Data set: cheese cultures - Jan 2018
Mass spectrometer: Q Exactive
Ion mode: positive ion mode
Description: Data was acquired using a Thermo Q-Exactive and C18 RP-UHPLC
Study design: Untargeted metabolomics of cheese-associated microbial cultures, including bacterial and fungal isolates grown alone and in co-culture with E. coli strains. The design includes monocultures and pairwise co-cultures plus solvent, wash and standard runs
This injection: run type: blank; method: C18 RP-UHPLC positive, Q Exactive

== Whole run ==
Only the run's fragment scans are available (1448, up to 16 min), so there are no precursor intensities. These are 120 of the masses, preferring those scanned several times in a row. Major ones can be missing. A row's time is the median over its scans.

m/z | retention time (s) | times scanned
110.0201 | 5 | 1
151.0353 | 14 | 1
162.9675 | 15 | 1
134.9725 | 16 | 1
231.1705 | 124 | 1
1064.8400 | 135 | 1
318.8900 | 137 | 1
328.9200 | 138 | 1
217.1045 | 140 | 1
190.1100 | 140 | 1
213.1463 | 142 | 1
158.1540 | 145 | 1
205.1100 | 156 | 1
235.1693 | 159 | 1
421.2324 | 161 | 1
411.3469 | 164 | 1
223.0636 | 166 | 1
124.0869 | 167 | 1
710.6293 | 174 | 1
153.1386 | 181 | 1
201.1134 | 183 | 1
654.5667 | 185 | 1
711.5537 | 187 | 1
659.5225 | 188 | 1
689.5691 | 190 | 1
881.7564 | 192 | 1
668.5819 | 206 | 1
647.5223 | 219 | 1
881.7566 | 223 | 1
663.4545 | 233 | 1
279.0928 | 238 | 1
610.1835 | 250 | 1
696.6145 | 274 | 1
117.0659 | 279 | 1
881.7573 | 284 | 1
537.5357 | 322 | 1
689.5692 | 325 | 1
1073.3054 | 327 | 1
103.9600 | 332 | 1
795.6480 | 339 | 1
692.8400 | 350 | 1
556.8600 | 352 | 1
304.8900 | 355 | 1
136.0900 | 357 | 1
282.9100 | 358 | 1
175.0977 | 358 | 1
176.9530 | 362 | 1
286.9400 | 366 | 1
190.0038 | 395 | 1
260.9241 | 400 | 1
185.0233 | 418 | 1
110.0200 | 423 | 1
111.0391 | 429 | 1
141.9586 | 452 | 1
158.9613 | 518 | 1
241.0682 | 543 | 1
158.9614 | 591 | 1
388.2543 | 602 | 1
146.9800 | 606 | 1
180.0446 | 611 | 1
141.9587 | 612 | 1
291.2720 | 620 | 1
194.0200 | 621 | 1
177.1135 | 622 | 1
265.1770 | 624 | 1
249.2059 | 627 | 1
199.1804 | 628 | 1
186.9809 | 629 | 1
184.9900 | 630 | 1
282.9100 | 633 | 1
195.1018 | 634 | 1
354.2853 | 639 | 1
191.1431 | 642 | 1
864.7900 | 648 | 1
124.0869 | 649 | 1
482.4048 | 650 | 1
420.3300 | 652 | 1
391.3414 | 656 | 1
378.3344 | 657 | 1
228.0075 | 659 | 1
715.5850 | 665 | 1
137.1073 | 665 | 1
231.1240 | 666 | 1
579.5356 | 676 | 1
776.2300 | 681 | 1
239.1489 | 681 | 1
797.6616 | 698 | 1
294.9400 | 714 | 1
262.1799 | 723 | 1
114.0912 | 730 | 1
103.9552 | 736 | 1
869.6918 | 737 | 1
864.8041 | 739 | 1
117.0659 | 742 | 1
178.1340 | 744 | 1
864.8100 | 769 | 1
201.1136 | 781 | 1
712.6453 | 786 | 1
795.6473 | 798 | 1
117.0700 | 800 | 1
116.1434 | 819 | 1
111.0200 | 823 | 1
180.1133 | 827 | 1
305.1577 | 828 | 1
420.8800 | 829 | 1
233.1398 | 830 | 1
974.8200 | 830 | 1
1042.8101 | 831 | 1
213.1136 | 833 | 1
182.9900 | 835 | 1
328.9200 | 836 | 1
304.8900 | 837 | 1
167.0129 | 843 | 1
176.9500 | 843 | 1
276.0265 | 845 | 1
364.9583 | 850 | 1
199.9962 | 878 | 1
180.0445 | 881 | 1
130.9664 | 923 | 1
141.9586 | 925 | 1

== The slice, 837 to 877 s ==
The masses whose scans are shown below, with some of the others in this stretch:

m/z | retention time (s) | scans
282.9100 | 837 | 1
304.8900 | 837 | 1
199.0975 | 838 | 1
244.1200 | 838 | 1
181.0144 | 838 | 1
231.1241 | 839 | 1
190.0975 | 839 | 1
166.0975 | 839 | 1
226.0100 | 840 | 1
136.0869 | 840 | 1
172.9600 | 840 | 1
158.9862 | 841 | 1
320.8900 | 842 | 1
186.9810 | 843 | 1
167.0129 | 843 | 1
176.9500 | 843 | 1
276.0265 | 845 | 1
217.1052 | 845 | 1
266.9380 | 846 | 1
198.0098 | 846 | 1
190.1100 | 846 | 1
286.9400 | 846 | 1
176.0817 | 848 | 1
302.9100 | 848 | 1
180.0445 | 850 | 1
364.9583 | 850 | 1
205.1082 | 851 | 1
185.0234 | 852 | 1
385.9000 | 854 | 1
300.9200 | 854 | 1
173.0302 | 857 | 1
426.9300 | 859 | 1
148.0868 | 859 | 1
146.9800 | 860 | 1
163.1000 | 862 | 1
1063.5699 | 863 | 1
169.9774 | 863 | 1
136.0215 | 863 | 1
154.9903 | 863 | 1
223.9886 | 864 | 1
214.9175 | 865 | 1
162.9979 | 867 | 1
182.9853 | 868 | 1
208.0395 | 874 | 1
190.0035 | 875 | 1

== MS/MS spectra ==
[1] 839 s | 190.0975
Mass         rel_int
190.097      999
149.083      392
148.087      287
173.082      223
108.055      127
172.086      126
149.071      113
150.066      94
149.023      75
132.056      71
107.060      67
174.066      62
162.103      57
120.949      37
Best ion formula, uncertain: C10H12N3O+. Confidence 0.59.
Assigned peaks:
190.097 C10H12N3O+ (precursor)
174.066 C9H8N3O+ loss of CH4
172.086 C10H10N3+ loss of H2O
162.103 C9H12N3+ loss of CO
150.066 C7H8N3O+ loss of C3H4
149.083 C9H11NO+•
149.071 C8H9N2O+ loss of C2H3N
148.087 C8H10N3+ loss of C2H2O
132.056 C7H6N3+ loss of C3H6O
108.055 C5H6N3+ loss of C5H6O
107.060 C6H7N2+ loss of C4H5NO

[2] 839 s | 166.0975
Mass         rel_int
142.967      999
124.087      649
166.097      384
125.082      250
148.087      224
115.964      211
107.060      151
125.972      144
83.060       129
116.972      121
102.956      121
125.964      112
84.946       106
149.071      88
Ion C8H12N3O+, likely [M+H]+ of C8H11N3O; structure open.

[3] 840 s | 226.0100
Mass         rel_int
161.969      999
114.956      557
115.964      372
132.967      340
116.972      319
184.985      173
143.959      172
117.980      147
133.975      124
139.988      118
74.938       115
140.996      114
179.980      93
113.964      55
Likely inorganic or metal-containing ion. Confidence 0.80.

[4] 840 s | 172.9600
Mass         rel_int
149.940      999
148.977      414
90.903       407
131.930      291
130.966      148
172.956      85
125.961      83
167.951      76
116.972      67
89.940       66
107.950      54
Likely inorganic or metal-containing ion. Confidence 0.80.

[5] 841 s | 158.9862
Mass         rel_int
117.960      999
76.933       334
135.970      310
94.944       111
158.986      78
Likely inorganic or metal-containing ion. Confidence 0.80.

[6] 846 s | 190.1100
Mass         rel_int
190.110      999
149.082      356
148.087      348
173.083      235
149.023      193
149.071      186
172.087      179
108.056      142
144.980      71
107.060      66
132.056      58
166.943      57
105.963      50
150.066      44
Ion formula C9H12N5+; adduct and structure open. Confidence 1.00.
Assigned peaks:
190.110 C9H12N5+ (precursor)
173.083 C9H9N4+ loss of NH3
149.082 C7H9N4+ loss of C2H3N
148.087 C8H10N3+ loss of CH2N2
132.056 C7H6N3+ loss of C2H6N2
108.056 C5H6N3+ loss of C4H6N2
107.060 C6H7N2+ loss of C3H5N3

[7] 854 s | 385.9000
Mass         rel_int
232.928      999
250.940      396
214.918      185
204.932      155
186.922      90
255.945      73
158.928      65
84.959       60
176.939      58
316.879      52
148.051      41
Likely inorganic or metal-containing ion. Confidence 0.80.

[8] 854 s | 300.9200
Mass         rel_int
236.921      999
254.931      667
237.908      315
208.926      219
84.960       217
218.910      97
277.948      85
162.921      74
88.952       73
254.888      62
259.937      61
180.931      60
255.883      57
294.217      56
Likely inorganic or metal-containing ion. Confidence 0.80.

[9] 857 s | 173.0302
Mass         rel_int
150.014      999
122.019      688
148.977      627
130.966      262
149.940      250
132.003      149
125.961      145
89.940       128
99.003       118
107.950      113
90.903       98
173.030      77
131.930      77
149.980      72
Likely inorganic or metal-containing ion. Confidence 0.80.

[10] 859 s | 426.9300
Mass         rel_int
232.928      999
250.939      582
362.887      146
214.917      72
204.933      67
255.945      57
Likely inorganic or metal-containing ion. Confidence 0.80.

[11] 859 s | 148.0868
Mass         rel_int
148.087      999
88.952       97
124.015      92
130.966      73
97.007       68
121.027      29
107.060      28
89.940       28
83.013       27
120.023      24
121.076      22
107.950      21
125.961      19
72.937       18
Ion formula C8H10N3+; adduct and structure open. This scan alone may not settle the call.

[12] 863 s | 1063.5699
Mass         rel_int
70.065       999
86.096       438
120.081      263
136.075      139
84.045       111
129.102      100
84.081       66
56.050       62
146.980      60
Tentatively Angiotensin ii, CCC(C)C(NC(=O)C(Cc1ccc(O)cc1)NC(=O)C(NC(=O)C(CCCNC(=N)N)NC(=O)C(N)CC(=O)O)C(C)C)C(=O)NC(Cc1cnc[nH]1)C(=O)N1CCCC1C(=O)NC(Cc1ccccc1)C(=O)O or a related isomer (C50H71N13O12, [M+NH4]+). Confidence 0.52.
Assigned peaks:
136.075 C8H10NO+
129.102 C6H13N2O+
120.081 C8H10N+
86.096 C5H12N+
84.081 C5H10N+
84.045 C4H6NO+
70.065 C4H8N+
56.050 C3H6N+

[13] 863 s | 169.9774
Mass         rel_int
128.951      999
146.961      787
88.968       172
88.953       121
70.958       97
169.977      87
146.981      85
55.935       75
Likely inorganic or metal-containing ion. Confidence 0.80.

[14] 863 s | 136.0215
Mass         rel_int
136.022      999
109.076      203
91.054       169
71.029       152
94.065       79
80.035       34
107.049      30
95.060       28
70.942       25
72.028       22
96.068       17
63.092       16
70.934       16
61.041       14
Not annotated.

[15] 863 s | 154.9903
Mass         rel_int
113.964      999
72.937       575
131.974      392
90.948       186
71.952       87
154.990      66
Likely inorganic or metal-containing ion. Confidence 0.80.

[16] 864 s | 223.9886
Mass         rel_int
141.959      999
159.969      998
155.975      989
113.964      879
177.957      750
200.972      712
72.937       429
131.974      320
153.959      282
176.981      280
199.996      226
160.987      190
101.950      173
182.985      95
Likely inorganic or metal-containing ion. Confidence 0.80.

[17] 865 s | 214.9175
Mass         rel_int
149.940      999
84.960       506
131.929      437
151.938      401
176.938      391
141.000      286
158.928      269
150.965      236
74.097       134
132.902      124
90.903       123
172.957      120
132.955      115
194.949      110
Likely inorganic or metal-containing ion. Confidence 0.80.

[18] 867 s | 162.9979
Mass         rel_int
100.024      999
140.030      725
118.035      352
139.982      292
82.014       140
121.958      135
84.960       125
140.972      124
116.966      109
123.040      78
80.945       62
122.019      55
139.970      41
Likely inorganic or metal-containing ion. This scan alone may not settle the call. Confidence 0.78.

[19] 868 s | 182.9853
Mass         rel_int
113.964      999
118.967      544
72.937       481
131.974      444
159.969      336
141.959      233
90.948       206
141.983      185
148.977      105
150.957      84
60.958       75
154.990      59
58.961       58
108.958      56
Likely inorganic or metal-containing ion. Confidence 0.80.

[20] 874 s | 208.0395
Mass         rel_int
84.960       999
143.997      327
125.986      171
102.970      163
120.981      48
Probably not a sample metabolite as such: calcium adduct ion, CaC7H10N3O2+. Confidence 0.80.

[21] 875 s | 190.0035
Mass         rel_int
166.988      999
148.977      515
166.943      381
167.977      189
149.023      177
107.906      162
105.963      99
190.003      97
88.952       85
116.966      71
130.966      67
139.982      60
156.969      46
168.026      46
Likely inorganic or metal-containing ion. This scan alone may not settle the call. Confidence 0.78.

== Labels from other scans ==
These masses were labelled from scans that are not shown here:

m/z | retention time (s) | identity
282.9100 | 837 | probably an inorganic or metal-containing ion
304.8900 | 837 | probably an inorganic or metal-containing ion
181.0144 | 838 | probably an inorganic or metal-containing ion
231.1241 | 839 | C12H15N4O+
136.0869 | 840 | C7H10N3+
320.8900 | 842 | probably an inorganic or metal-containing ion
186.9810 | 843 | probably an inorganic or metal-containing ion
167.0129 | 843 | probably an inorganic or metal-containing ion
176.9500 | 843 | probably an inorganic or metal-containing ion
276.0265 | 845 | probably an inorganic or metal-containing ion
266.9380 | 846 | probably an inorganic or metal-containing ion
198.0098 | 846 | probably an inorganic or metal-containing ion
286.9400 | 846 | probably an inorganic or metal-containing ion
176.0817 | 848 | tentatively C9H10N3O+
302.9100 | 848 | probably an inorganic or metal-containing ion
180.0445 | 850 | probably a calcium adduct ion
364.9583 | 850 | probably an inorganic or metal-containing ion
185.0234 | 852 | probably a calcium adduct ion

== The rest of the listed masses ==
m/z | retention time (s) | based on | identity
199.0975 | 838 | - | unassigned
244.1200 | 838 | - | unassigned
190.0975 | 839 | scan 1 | tentatively C10H12N3O+
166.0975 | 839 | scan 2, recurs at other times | probably C8H11N3O [M+H]+ (perhaps background, or a peak's tail)
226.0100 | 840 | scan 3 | probably an inorganic or metal-containing ion
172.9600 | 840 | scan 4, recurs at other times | probably an inorganic or metal-containing ion (perhaps background, or a peak's tail)
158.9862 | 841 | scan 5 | probably an inorganic or metal-containing ion
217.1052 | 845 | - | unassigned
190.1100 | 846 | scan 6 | C9H12N5+
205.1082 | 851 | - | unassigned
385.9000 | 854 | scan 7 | probably an inorganic or metal-containing ion
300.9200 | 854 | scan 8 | probably an inorganic or metal-containing ion
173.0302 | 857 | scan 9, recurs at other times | probably an inorganic or metal-containing ion (perhaps background, or a peak's tail)
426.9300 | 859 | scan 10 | probably an inorganic or metal-containing ion
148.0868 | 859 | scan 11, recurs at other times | probably C8H10N3+ (perhaps background, or a peak's tail)
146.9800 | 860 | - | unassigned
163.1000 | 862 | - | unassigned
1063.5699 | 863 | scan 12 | tentatively Angiotensin ii or an isomer, C50H71N13O12 [M+NH4]+
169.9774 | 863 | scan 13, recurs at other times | probably an inorganic or metal-containing ion (perhaps background, or a peak's tail)
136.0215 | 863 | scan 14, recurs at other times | unassigned (perhaps background, or a peak's tail)
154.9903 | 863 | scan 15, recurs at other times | probably an inorganic or metal-containing ion (perhaps background, or a peak's tail)
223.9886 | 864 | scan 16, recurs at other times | probably an inorganic or metal-containing ion (perhaps background, or a peak's tail)
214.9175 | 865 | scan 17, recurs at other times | probably an inorganic or metal-containing ion (perhaps background, or a peak's tail)
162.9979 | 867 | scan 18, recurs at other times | probably an inorganic or metal-containing ion (perhaps background, or a peak's tail)
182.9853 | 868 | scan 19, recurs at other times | probably an inorganic or metal-containing ion (perhaps background, or a peak's tail)
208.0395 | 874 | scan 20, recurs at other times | probably a calcium adduct ion (perhaps background, or a peak's tail)
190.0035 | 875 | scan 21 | probably an inorganic or metal-containing ion